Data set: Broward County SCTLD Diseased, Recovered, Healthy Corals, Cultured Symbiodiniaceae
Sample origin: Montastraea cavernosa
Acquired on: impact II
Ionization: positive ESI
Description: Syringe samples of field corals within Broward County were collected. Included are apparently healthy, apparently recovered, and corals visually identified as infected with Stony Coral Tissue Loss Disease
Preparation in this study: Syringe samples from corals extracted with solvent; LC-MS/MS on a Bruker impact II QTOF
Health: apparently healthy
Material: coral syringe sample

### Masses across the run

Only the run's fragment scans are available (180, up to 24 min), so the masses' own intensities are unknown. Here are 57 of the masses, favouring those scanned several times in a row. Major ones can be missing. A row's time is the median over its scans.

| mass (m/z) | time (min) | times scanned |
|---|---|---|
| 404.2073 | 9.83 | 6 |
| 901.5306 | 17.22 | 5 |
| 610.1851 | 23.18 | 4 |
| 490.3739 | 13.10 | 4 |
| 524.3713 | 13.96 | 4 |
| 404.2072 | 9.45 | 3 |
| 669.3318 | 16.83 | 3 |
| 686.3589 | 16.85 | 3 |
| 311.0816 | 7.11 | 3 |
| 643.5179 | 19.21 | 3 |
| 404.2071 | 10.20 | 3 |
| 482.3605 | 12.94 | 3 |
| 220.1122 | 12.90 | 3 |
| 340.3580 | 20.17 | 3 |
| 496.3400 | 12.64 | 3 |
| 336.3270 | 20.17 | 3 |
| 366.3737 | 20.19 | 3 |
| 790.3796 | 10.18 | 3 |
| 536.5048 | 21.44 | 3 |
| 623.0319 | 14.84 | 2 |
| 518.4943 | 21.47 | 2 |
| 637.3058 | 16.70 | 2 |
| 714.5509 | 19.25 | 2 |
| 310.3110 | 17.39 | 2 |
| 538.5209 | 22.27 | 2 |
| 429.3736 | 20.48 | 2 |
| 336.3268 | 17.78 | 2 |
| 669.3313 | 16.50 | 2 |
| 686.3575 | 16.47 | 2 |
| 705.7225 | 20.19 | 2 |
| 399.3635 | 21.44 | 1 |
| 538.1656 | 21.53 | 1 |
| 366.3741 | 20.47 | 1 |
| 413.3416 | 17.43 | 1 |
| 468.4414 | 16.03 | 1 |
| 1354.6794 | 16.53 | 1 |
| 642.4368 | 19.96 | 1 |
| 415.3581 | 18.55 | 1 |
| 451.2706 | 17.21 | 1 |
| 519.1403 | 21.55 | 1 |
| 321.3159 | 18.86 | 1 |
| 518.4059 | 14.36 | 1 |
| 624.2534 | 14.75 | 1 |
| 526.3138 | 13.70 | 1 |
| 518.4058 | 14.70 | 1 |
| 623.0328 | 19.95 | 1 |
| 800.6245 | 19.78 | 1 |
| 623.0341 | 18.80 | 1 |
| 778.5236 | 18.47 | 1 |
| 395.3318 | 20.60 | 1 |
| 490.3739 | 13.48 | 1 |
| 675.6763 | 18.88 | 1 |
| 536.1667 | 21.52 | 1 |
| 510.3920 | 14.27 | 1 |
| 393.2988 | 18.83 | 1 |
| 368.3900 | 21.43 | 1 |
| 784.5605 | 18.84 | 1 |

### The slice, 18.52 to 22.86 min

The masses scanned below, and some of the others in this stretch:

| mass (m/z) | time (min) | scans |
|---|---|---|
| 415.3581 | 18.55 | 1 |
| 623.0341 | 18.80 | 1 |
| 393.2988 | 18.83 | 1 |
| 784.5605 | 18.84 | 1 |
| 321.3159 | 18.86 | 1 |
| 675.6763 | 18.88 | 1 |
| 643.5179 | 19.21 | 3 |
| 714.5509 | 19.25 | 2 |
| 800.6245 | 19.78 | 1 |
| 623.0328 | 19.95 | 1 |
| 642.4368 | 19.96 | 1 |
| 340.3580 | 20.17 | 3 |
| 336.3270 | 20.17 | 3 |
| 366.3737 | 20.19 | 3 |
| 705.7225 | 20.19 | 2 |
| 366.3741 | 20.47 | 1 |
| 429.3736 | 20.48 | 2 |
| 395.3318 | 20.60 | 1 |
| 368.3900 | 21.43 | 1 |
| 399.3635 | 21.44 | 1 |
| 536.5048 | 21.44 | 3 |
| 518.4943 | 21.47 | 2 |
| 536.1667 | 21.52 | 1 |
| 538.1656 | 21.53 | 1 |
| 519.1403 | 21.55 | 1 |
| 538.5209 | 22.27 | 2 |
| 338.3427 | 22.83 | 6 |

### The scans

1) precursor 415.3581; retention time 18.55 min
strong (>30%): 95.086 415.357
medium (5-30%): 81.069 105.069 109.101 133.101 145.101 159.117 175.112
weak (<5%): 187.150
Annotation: Likely formula C28H46O2 ([M+H]+, ion C28H47O2+). Likely class: Steroids and steroid derivatives.
Peak formulas, by exact mass:
- 81.069 C6H9+
- 95.086 C7H11+
- 105.069 C8H9+
- 109.101 C8H13+
- 133.101 C10H13+
- 145.101 C11H13+
- 159.117 C12H15+
- 175.112 C12H15O+
- 415.357 precursor
Possible structures for C28H46O2 [M+H]+ (probability):
- 17% CC(C)C(C)CCC(C)C1CCC2C3C(C=O)=C4CC(O)CCC4(C)C3CCC12C
- 12% 7-Ketocampesterol, CC(C)C(C)CCC(C)C1CCC2C3C(=O)C=C4CC(O)CCC4(C)C3CCC12C
- 6% CC(C)CCCC(C)C1CCC2C3C(=O)C4CC45CC(O)CCC5(C)C3CCC12C
- 6% CCC(CCCC1CCC2C3C(=O)C=C4CC(O)CCC4(C)C3CCC12C)C(C)C
- 3% CC(C)C(C)CCC(C)C1CCC2C3CCC4CC(=O)CCC4(C)C3C(=O)CC12C
- 56% other

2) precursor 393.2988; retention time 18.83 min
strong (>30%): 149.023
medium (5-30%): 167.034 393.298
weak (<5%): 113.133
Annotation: Best ion formula, uncertain: C24H41O4+.
Peak formulas, by exact mass:
- 149.023 C8H5O3+
- 167.034 C8H7O4+
- 393.298 precursor

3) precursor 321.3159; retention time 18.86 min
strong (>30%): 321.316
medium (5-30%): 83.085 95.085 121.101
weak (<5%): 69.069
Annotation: A weak lead: FOH 22:3, C22H40O, [M+H]+.
Peak formulas, by exact mass:
- 69.069 C5H9+
- 83.085 C6H11+
- 95.085 C7H11+
- 121.101 C9H13+
- 321.316 precursor

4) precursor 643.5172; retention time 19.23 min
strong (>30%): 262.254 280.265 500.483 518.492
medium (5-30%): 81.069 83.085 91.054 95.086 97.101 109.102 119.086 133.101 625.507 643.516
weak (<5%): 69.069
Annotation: Tentatively CCCCCCCCCC=CCCC=CC(O)C(COP(=O)(O)CCN)NC(=O)CCCCCCCCCCCCCCC or a related isomer (C36H71N2O5P, [M+H]+).
Peak formulas, by exact mass:
- 69.069 C5H9+
- 81.069 C6H9+
- 83.085 C6H11+
- 91.054 C7H7+
- 95.086 C7H11+
- 97.101 C7H13+
- 109.102 C8H13+
- 119.086 C9H11+
- 133.101 C10H13+
- 262.254 C18H32N+
- 280.265 C18H34NO+
- 500.483 C34H62NO+
- 518.492 C34H64NO2+ (C2H8NO3P lost)
- 625.507 C36H70N2O4P+ (H2O lost)
- 643.516 precursor

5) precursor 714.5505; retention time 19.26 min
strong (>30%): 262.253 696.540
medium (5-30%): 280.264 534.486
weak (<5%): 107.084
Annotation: Likely the lipid HexCer 34:2;O3 (C40H75NO9, [M+H]+).
Peak formulas, by exact mass:
- 262.253 C18H32N+
- 280.264 C18H34NO+
- 534.486 C34H64NO3+ (C6H12O6 lost)
- 696.540 C40H74NO8+ (H2O lost)

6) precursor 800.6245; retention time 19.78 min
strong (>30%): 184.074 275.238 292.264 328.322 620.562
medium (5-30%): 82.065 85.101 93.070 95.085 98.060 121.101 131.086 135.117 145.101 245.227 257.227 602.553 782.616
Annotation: Losses from the precursor: H2O to 782.616, C6H12O6 to 620.562. Low-mass fragments fit 145.101 C11H13+, 135.117 C10H15+, 131.086 C10H11+, 121.101 C9H13+, 95.085 C7H11+, 93.070 C7H9+, 85.101 C6H13+, 82.065 C5H8N+. Formula: undetermined. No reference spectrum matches.

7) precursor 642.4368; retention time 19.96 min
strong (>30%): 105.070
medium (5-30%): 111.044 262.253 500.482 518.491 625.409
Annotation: Losses from the precursor: NH3 to 625.409. Low-mass fragments fit 105.070 C8H9+. Ranked ion formulas (unconfirmed): C35H64NO7S+ 0.11. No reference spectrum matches.

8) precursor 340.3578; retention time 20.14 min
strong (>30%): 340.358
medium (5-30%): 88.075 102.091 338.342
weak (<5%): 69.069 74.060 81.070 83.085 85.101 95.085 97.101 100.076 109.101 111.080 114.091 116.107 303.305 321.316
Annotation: The ion is C22H46NO+. Likely class: Fatty Acyls.
Peak formulas, by exact mass:
- 69.069 C5H9+
- 74.060 C3H8NO+
- 81.070 C6H9+
- 83.085 C6H11+
- 85.101 C6H13+
- 88.075 C4H10NO+
- 95.085 C7H11+
- 97.101 C7H13+
- 100.076 C5H10NO+
- 102.091 C5H12NO+
- 109.101 C8H13+
- 111.080 C7H11O+
- 114.091 C6H12NO+
- 116.107 C6H14NO+
- 340.358 precursor

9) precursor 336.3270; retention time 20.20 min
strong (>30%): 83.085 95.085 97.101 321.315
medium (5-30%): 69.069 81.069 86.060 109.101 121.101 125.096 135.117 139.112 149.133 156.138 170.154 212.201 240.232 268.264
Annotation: Best ion formula, uncertain: C22H42NO+.
Peak formulas, by exact mass:
- 69.069 C5H9+
- 81.069 C6H9+
- 83.085 C6H11+
- 86.060 C4H8NO+
- 95.085 C7H11+
- 97.101 C7H13+
- 109.101 C8H13+
- 121.101 C9H13+
- 125.096 C8H13O+
- 135.117 C10H15+
- 139.112 C9H15O+ (C13H27N lost)
- 149.133 C11H17+ (C11H25NO lost)
- 156.138 C9H18NO+ (C13H24 lost)
- 170.154 C10H20NO+ (C12H22 lost)
- 212.201 C13H26NO+ (C9H16 lost)
- 240.232 C15H30NO+ (C7H12 lost)
- 268.264 C17H34NO+ (C5H8 lost)

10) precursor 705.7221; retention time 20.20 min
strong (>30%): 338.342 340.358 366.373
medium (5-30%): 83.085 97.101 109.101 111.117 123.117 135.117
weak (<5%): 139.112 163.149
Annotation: Low-mass fragments fit 135.117 C10H15+, 123.117 C9H15+, 111.117 C8H15+, 109.101 C8H13+, 97.101 C7H13+, 83.085 C6H11+. Ranked ion formulas (unconfirmed): C46H93N2O2+ 0.41. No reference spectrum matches.

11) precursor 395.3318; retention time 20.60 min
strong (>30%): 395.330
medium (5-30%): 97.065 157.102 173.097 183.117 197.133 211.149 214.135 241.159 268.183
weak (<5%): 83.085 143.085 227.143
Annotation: Likely formula C28H42O ([M+H]+, ion C28H43O+). Likely class: Steroids and steroid derivatives.
Peak formulas, by exact mass:
- 83.085 C6H11+
- 97.065 C6H9O+
- 143.085 C11H11+
- 157.102 C12H13+
- 173.097 C12H13O+
- 183.117 C14H15+
- 197.133 C15H17+ (C13H26O lost)
- 211.149 C16H19+ (C12H24O lost)
- 227.143 C16H19O+ (C12H24 lost)
- 241.159 C17H21O+ (C11H22 lost)
- 395.330 precursor
Possible structures for C28H42O [M+H]+ (probability):
- 29% CC(C)C(C)CCC(C)C1CCC2=C3C=CC4=CC(=O)CCC4(C)C3CCC21C
- 20% Cc1c2c(cc3c1CCC1(C)C3CCC1C(C)CCC(C)C(C)C)CCC(=O)C2
- 3% Cc1c2c(cc3c1CCC1(C)C3C(=O)CC1C(C)CCC(C)C(C)C)CCCC2
- 48% other

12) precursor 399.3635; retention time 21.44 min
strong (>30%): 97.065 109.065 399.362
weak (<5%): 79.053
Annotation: Likely formula C28H46O ([M+H]+, ion C28H47O+). Likely class: Steroids and steroid derivatives.
Peak formulas, by exact mass:
- 97.065 C6H9O+
- 109.065 C7H9O+
- 399.362 precursor

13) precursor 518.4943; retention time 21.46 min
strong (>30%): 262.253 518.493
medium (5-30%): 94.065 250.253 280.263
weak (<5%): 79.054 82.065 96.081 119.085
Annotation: A weak lead: Cer 34:2;O2, C34H65NO3, [M+H-H2O]+.
Peak formulas, by exact mass:
- 79.054 C6H7+
- 82.065 C5H8N+
- 94.065 C6H8N+
- 96.081 C6H10N+
- 119.085 C9H11+
- 250.253 C17H32N+
- 262.253 C18H32N+
- 280.263 C18H34NO+
- 518.493 precursor

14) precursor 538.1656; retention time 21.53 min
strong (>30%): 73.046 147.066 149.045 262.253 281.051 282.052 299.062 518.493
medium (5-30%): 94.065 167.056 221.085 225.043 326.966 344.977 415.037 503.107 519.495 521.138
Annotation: Losses from the precursor: NH3 to 521.138. Low-mass fragments fit 94.065 C6H8N+. Formula: undetermined. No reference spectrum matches.

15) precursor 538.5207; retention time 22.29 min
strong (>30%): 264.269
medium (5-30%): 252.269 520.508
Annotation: A weak lead: Cer 34:1;O2, C34H67NO3, [M+H]+.
Peak formulas, by exact mass:
- 252.269 C17H34N+
- 264.269 C18H34N+
- 520.508 C34H66NO2+ (H2O lost)

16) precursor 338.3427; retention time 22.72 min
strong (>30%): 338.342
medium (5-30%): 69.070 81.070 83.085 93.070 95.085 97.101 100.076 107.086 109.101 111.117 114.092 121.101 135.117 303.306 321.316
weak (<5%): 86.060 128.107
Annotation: Likely formula C22H43NO ([M+H]+, ion C22H44NO+). Likely class: Fatty Acyls.
Peak formulas, by exact mass:
- 69.070 C5H9+
- 81.070 C6H9+
- 83.085 C6H11+
- 86.060 C4H8NO+
- 93.070 C7H9+
- 95.085 C7H11+
- 97.101 C7H13+
- 100.076 C5H10NO+
- 107.086 C8H11+
- 109.101 C8H13+
- 111.117 C8H15+
- 114.092 C6H12NO+
- 121.101 C9H13+
- 128.107 C7H14NO+
- 135.117 C10H15+
- 303.306 C22H39+ (H2O + NH3 lost)
- 321.316 C22H41O+ (NH3 lost)
- 338.342 precursor

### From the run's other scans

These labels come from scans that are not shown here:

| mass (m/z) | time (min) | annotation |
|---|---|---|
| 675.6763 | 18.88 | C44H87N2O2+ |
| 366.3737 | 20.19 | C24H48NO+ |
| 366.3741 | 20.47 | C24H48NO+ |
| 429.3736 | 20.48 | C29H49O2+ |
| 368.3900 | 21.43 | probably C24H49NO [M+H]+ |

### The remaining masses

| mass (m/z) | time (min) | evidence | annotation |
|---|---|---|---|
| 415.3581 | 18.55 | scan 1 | probably C28H46O2 [M+H]+ |
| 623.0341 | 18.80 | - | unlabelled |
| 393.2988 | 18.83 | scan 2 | tentatively C24H41O4+ |
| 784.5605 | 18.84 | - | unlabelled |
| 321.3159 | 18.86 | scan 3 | tentatively FOH 22:3, C22H40O [M+H]+ |
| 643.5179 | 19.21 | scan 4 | tentatively CCCCCCCCCC=CCCC=CC(O)C(COP(=O)(O)CCN)NC(=O)CCCCCCCCCCCCCCC or an isomer, C36H71N2O5P [M+H]+ |
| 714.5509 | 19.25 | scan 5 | likely HexCer 34:2;O3, C40H75NO9 [M+H]+ |
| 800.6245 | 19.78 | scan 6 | unlabelled |
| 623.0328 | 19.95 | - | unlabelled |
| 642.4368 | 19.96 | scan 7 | unlabelled |
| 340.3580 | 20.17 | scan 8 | C22H46NO+ |
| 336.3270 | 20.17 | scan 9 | tentatively C22H42NO+ |
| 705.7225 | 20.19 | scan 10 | unlabelled |
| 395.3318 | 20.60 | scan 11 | probably C28H42O [M+H]+ |
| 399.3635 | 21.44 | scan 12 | probably C28H46O [M+H]+ |
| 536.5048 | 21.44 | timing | probably [M+H]+ of the molecule that gives 518.4943 (tentatively Cer 34:2;O2) |
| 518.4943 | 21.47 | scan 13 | tentatively Cer 34:2;O2, C34H65NO3 [M+H-H2O]+ |
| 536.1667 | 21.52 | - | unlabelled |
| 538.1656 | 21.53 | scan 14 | unlabelled |
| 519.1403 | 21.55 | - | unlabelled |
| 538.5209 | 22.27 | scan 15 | tentatively Cer 34:1;O2, C34H67NO3 [M+H]+ |
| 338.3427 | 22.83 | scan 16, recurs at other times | probably C22H43NO [M+H]+ (perhaps background, or a peak's tail) |

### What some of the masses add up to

- At 21.47 min, 2 masses probably come from one molecule, tentatively Cer 34:2;O2 (C34H65NO3): 518.4943 [M+H-H2O]+ and 536.5048 [M+H]+.